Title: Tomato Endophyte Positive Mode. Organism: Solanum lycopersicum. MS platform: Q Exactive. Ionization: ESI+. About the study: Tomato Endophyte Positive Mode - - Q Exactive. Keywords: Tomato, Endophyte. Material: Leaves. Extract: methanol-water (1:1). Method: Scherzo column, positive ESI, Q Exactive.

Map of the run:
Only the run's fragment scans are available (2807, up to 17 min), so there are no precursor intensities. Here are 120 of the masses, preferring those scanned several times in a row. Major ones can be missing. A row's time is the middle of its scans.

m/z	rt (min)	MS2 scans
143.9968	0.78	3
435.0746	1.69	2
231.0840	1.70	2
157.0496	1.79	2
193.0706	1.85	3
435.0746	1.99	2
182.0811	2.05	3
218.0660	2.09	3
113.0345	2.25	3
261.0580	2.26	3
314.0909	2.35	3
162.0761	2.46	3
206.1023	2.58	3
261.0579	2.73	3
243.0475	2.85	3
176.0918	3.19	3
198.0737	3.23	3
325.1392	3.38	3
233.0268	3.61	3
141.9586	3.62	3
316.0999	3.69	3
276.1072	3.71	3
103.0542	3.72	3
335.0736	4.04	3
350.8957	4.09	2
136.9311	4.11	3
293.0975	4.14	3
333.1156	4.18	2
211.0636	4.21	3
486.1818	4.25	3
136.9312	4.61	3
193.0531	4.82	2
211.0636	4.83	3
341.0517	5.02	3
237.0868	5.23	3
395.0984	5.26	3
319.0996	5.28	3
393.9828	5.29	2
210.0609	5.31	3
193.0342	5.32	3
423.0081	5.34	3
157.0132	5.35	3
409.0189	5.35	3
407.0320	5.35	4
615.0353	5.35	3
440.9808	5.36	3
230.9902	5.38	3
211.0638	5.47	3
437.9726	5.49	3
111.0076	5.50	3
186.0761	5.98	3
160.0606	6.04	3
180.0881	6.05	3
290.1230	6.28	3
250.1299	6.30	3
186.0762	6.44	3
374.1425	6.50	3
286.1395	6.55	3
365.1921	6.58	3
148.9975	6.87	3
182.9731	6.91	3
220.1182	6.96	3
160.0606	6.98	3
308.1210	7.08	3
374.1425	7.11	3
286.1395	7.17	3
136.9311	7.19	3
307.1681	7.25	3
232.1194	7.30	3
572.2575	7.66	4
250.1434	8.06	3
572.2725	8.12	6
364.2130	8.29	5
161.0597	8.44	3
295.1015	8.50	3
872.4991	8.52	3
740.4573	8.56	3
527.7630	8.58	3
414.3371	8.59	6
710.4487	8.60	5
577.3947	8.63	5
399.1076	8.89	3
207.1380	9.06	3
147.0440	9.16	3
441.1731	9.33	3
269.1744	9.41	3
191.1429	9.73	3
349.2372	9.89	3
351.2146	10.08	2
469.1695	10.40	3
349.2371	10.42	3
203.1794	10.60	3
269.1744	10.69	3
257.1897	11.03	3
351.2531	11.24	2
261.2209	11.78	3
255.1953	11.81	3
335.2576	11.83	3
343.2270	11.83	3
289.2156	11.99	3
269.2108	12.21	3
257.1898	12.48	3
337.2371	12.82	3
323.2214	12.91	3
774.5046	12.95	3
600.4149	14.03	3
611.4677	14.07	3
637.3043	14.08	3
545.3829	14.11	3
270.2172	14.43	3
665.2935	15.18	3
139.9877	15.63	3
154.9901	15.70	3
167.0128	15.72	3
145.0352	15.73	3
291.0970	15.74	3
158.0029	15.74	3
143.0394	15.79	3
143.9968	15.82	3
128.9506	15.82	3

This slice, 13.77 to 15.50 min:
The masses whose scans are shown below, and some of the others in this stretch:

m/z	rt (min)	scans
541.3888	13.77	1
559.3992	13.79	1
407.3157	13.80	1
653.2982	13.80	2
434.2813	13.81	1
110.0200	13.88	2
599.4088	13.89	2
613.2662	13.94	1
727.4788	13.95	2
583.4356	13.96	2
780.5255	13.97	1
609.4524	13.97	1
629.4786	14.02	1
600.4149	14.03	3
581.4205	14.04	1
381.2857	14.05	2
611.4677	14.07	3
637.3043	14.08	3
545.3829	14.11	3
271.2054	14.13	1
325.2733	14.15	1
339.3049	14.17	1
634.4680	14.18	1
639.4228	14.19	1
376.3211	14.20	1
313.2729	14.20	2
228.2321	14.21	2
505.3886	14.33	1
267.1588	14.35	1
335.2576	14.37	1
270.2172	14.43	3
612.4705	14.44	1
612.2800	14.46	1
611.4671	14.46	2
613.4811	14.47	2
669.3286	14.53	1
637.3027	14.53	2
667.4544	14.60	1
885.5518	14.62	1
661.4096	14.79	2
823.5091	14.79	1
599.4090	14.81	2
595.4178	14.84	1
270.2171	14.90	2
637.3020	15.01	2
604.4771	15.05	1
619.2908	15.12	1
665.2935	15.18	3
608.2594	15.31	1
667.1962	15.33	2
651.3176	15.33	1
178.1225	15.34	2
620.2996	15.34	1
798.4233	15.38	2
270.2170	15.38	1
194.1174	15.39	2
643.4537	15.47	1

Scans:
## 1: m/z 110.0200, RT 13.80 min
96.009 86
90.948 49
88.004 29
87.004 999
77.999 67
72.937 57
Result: Reads as inorganic or metal-containing ion.

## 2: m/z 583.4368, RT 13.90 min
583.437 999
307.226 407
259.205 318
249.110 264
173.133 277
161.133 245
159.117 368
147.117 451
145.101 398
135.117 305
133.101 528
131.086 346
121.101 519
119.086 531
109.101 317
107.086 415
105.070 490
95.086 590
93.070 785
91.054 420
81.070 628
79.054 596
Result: Ion formula probably C37H59O5+.

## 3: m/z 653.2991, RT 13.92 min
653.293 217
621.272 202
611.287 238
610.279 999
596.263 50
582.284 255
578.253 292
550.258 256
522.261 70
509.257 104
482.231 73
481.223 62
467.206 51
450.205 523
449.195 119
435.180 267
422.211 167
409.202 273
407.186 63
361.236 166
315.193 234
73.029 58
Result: Neutral losses: CH4O to 621.272. C37H41N4O7+; most likely C37H40N4O7 as [M+H]+. No structure assigned. Class: Tetrapyrroles and derivatives. This scan alone may not settle the call.

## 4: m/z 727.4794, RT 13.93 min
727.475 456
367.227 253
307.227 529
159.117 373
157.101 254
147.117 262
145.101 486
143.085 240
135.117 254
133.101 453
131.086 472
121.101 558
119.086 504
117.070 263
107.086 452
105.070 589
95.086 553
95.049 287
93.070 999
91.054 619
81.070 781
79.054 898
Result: Low-mass fragments fit 105.070 C8H9+, 93.070 C7H9+, 91.054 C7H7+, 81.070 C6H9+, 79.054 C6H7+. Often a marker: 91.054 (benzyl or tropylium); isomers are possible. Candidate ion formulas, none certain: C43H67O9+ 0.47; C42H68N2O6P+ 0.16. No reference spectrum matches.

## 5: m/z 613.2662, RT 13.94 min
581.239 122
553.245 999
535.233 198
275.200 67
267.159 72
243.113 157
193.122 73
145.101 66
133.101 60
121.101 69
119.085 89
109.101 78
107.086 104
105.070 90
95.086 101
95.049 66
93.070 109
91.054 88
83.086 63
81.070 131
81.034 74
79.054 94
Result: Neutral losses: CH4O to 581.239, C2H4O2 to 553.245. Ion formula probably C34H37N4O7+.

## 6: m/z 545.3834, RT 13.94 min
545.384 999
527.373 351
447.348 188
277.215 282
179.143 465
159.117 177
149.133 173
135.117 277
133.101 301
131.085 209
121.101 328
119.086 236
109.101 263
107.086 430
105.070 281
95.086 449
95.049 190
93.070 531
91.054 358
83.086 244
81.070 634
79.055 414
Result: Neutral losses: H2O to 527.373. Ion formula probably C33H53O6+.

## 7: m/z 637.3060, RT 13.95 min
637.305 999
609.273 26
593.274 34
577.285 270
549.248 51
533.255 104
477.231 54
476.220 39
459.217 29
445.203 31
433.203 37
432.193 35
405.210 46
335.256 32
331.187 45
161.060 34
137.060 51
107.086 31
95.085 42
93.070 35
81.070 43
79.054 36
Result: Neutral losses: C2H4O2 to 577.285. Low-mass fragments fit 107.086 C8H11+, 95.085 C7H11+, 93.070 C7H9+, 81.070 C6H9+, 79.054 C6H7+. No confident formula. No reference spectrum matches.

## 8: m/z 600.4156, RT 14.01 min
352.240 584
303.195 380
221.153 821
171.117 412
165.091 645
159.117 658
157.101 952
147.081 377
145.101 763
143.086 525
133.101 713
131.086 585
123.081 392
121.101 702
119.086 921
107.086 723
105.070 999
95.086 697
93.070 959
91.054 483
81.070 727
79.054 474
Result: Low-mass fragments fit 157.101 C12H13+, 145.101 C11H13+, 119.086 C9H11+, 105.070 C8H9+, 93.070 C7H9+. No confident formula. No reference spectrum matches.

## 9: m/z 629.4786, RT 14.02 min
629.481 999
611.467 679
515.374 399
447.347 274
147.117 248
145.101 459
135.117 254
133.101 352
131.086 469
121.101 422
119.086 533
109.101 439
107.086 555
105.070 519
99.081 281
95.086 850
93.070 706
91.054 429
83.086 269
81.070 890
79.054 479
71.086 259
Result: Neutral losses: H2O to 611.467. Ion formula probably C39H65O6+. Another ion of the same compound would help confirm this.

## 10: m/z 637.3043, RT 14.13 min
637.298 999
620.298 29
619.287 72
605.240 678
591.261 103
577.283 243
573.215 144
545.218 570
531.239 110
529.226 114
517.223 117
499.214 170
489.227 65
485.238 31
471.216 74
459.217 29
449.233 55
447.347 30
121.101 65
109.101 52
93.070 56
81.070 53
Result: Neutral losses: C2H4O2 to 577.283. Low-mass fragments fit 121.101 C9H13+, 109.101 C8H13+, 93.070 C7H9+, 81.070 C6H9+. No confident formula. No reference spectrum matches.

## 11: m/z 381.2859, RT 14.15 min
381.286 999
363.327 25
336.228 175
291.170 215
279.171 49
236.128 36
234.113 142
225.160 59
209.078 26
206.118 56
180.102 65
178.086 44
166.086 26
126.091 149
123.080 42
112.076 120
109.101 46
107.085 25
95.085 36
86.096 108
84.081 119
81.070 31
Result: Neutral losses: C2H7N to 336.228. Low-mass fragments fit 126.091 C7H12NO+, 112.076 C6H10NO+, 109.101 C8H13+, 86.096 C5H12N+, 84.081 C5H10N+. Often a marker: 86.096 (leucine or isoleucine immonium), 84.081 (lysine or pipecolate immonium); isomers are possible. Candidate ion formulas, none certain: C20H37N4O3+ 0.18. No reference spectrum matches.

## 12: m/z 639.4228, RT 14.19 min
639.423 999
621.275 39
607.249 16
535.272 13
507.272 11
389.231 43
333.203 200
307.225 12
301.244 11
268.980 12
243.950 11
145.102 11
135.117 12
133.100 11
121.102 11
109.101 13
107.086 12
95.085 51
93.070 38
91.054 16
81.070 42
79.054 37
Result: Ion formula probably C37H60NaO7+.

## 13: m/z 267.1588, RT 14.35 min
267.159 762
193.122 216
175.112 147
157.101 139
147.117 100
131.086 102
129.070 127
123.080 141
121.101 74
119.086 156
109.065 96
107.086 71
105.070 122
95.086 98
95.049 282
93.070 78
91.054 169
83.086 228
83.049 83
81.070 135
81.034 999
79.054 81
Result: Ion formula C15H23O4+; adduct and structure open.

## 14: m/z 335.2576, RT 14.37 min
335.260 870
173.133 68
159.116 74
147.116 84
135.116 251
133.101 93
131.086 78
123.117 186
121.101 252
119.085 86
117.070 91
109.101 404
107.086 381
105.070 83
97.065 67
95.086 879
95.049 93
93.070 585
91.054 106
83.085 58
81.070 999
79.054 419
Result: Ion formula C21H35O3+; adduct and structure open. May be an in-source fragment.

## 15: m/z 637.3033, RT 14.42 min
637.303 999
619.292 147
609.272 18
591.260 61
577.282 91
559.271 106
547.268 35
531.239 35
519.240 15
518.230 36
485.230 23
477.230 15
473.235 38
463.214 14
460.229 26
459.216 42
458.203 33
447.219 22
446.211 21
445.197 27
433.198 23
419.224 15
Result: C34H42FN4O7+ fits the precursor's mass; [M+H]+ of C34H41FN4O7. Structure not assigned.

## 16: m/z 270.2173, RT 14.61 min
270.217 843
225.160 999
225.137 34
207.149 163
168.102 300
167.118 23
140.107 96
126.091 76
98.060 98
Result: C14H28N3O2+; most likely C14H27N3O2 as [M+H]+. No structure assigned.

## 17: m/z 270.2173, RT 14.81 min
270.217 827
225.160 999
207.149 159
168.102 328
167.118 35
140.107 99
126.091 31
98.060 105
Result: C14H28N3O2+; most likely C14H27N3O2 as [M+H]+. No structure assigned.

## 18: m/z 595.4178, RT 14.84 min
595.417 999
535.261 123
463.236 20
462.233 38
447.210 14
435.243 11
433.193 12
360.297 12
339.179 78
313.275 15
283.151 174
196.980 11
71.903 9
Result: C32H60NaO8+; most likely C32H60O8 as [M+Na]+. No structure assigned. This scan alone may not settle the call.

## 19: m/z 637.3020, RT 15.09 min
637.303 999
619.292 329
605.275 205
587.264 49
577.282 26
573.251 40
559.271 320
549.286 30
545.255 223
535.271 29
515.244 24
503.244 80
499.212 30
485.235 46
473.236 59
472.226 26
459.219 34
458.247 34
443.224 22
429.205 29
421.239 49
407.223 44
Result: C37H41N4O6+; most likely C37H40N4O6 as [M+H]+. No structure assigned. Class: Tetrapyrroles and derivatives.

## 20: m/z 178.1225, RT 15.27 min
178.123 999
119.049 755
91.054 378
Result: Ion formula C11H16NO+; adduct and structure open.
Candidates for C11H16NO [M]+, with the chance of each:
- 0.28 trimethyl(phenacyl)azanium, C[N+](C)(C)CC(=O)c1ccccc1
- 0.18 (2-formylphenyl)methyl-trimethylazanium, C[N+](C)(C)Cc1ccccc1C=O
- 0.13 [(E)-2-(4-hydroxyphenyl)ethenyl]-trimethylazanium, C[N+](C)(C)C=Cc1ccc(O)cc1
- 0.05 trimethyl-(4-methylbenzoyl)azanium, Cc1ccc(C(=O)[N+](C)(C)C)cc1
- 0.36 something else

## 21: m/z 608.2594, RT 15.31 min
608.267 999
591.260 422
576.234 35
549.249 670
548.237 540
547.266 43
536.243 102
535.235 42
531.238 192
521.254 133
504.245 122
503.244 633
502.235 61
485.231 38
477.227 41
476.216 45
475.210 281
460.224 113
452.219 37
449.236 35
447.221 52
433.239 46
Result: Neutral losses: C2H4O2 to 548.237. Candidate ion formulas, none certain: C32H38N3O9+ 0.09. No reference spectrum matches.

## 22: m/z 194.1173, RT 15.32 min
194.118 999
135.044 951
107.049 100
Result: Ion formula C11H16NO2+; adduct and structure open.

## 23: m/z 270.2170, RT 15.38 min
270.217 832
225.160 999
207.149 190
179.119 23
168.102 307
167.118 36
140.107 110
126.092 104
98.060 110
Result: C14H28N3O2+; most likely C14H27N3O2 as [M+H]+. No structure assigned.

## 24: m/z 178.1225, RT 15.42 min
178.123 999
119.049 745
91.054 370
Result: Neutral losses: C3H9N to 119.049. Ion formula C11H16NO+; adduct and structure open.
Candidates for C11H16NO [M]+, with the chance of each:
- 0.28 trimethyl(phenacyl)azanium, C[N+](C)(C)CC(=O)c1ccccc1
- 0.18 (2-formylphenyl)methyl-trimethylazanium, C[N+](C)(C)Cc1ccccc1C=O
- 0.13 [(E)-2-(4-hydroxyphenyl)ethenyl]-trimethylazanium, C[N+](C)(C)C=Cc1ccc(O)cc1
- 0.05 trimethyl-(4-methylbenzoyl)azanium, Cc1ccc(C(=O)[N+](C)(C)C)cc1
- 0.36 something else

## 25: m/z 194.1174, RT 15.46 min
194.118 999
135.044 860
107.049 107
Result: Ion formula C11H16NO2+; adduct and structure open.

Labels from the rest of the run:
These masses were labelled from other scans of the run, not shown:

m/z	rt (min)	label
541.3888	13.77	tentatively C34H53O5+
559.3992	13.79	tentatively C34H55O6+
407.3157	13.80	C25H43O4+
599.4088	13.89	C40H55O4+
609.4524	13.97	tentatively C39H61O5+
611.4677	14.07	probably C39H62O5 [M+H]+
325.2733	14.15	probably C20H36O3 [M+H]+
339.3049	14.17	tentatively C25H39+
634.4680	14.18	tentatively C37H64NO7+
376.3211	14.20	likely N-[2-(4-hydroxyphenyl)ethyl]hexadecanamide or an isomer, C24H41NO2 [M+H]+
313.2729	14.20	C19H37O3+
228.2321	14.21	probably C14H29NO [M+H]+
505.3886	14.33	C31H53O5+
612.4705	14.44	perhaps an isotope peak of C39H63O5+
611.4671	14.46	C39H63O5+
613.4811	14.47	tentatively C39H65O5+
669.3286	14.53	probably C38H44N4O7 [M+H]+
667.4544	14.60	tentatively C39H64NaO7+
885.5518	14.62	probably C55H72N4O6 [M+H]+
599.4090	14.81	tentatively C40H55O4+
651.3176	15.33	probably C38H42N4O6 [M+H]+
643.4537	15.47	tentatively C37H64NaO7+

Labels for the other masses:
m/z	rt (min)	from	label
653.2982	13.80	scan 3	probably C37H40N4O7 [M+H]+
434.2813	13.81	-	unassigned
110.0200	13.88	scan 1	probably an inorganic or metal-containing ion
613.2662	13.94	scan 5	tentatively C34H37N4O7+
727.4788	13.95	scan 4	unassigned
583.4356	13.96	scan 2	tentatively C37H59O5+
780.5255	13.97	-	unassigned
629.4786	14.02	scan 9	tentatively C39H65O6+
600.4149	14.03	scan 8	unassigned
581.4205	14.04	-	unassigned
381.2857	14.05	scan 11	unassigned
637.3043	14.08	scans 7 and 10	unassigned
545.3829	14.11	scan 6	tentatively C33H53O6+
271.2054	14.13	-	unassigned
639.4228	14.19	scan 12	tentatively C37H60NaO7+
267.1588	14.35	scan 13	C15H23O4+
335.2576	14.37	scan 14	C21H35O3+
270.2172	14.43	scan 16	probably C14H27N3O2 [M+H]+
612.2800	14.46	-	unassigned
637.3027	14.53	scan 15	probably C34H41FN4O7 [M+H]+
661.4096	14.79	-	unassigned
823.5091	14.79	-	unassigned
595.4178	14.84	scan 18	probably C32H60O8 [M+Na]+
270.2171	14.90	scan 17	probably C14H27N3O2 [M+H]+
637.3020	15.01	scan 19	probably C37H40N4O6 [M+H]+
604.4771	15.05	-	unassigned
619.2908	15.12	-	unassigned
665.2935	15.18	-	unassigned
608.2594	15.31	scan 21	unassigned
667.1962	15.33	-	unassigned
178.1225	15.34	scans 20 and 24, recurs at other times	C11H16NO+ (perhaps background, or a peak's tail)
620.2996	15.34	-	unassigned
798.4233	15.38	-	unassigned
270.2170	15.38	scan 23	probably C14H27N3O2 [M+H]+
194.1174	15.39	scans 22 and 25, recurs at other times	C11H16NO2+ (perhaps background, or a peak's tail)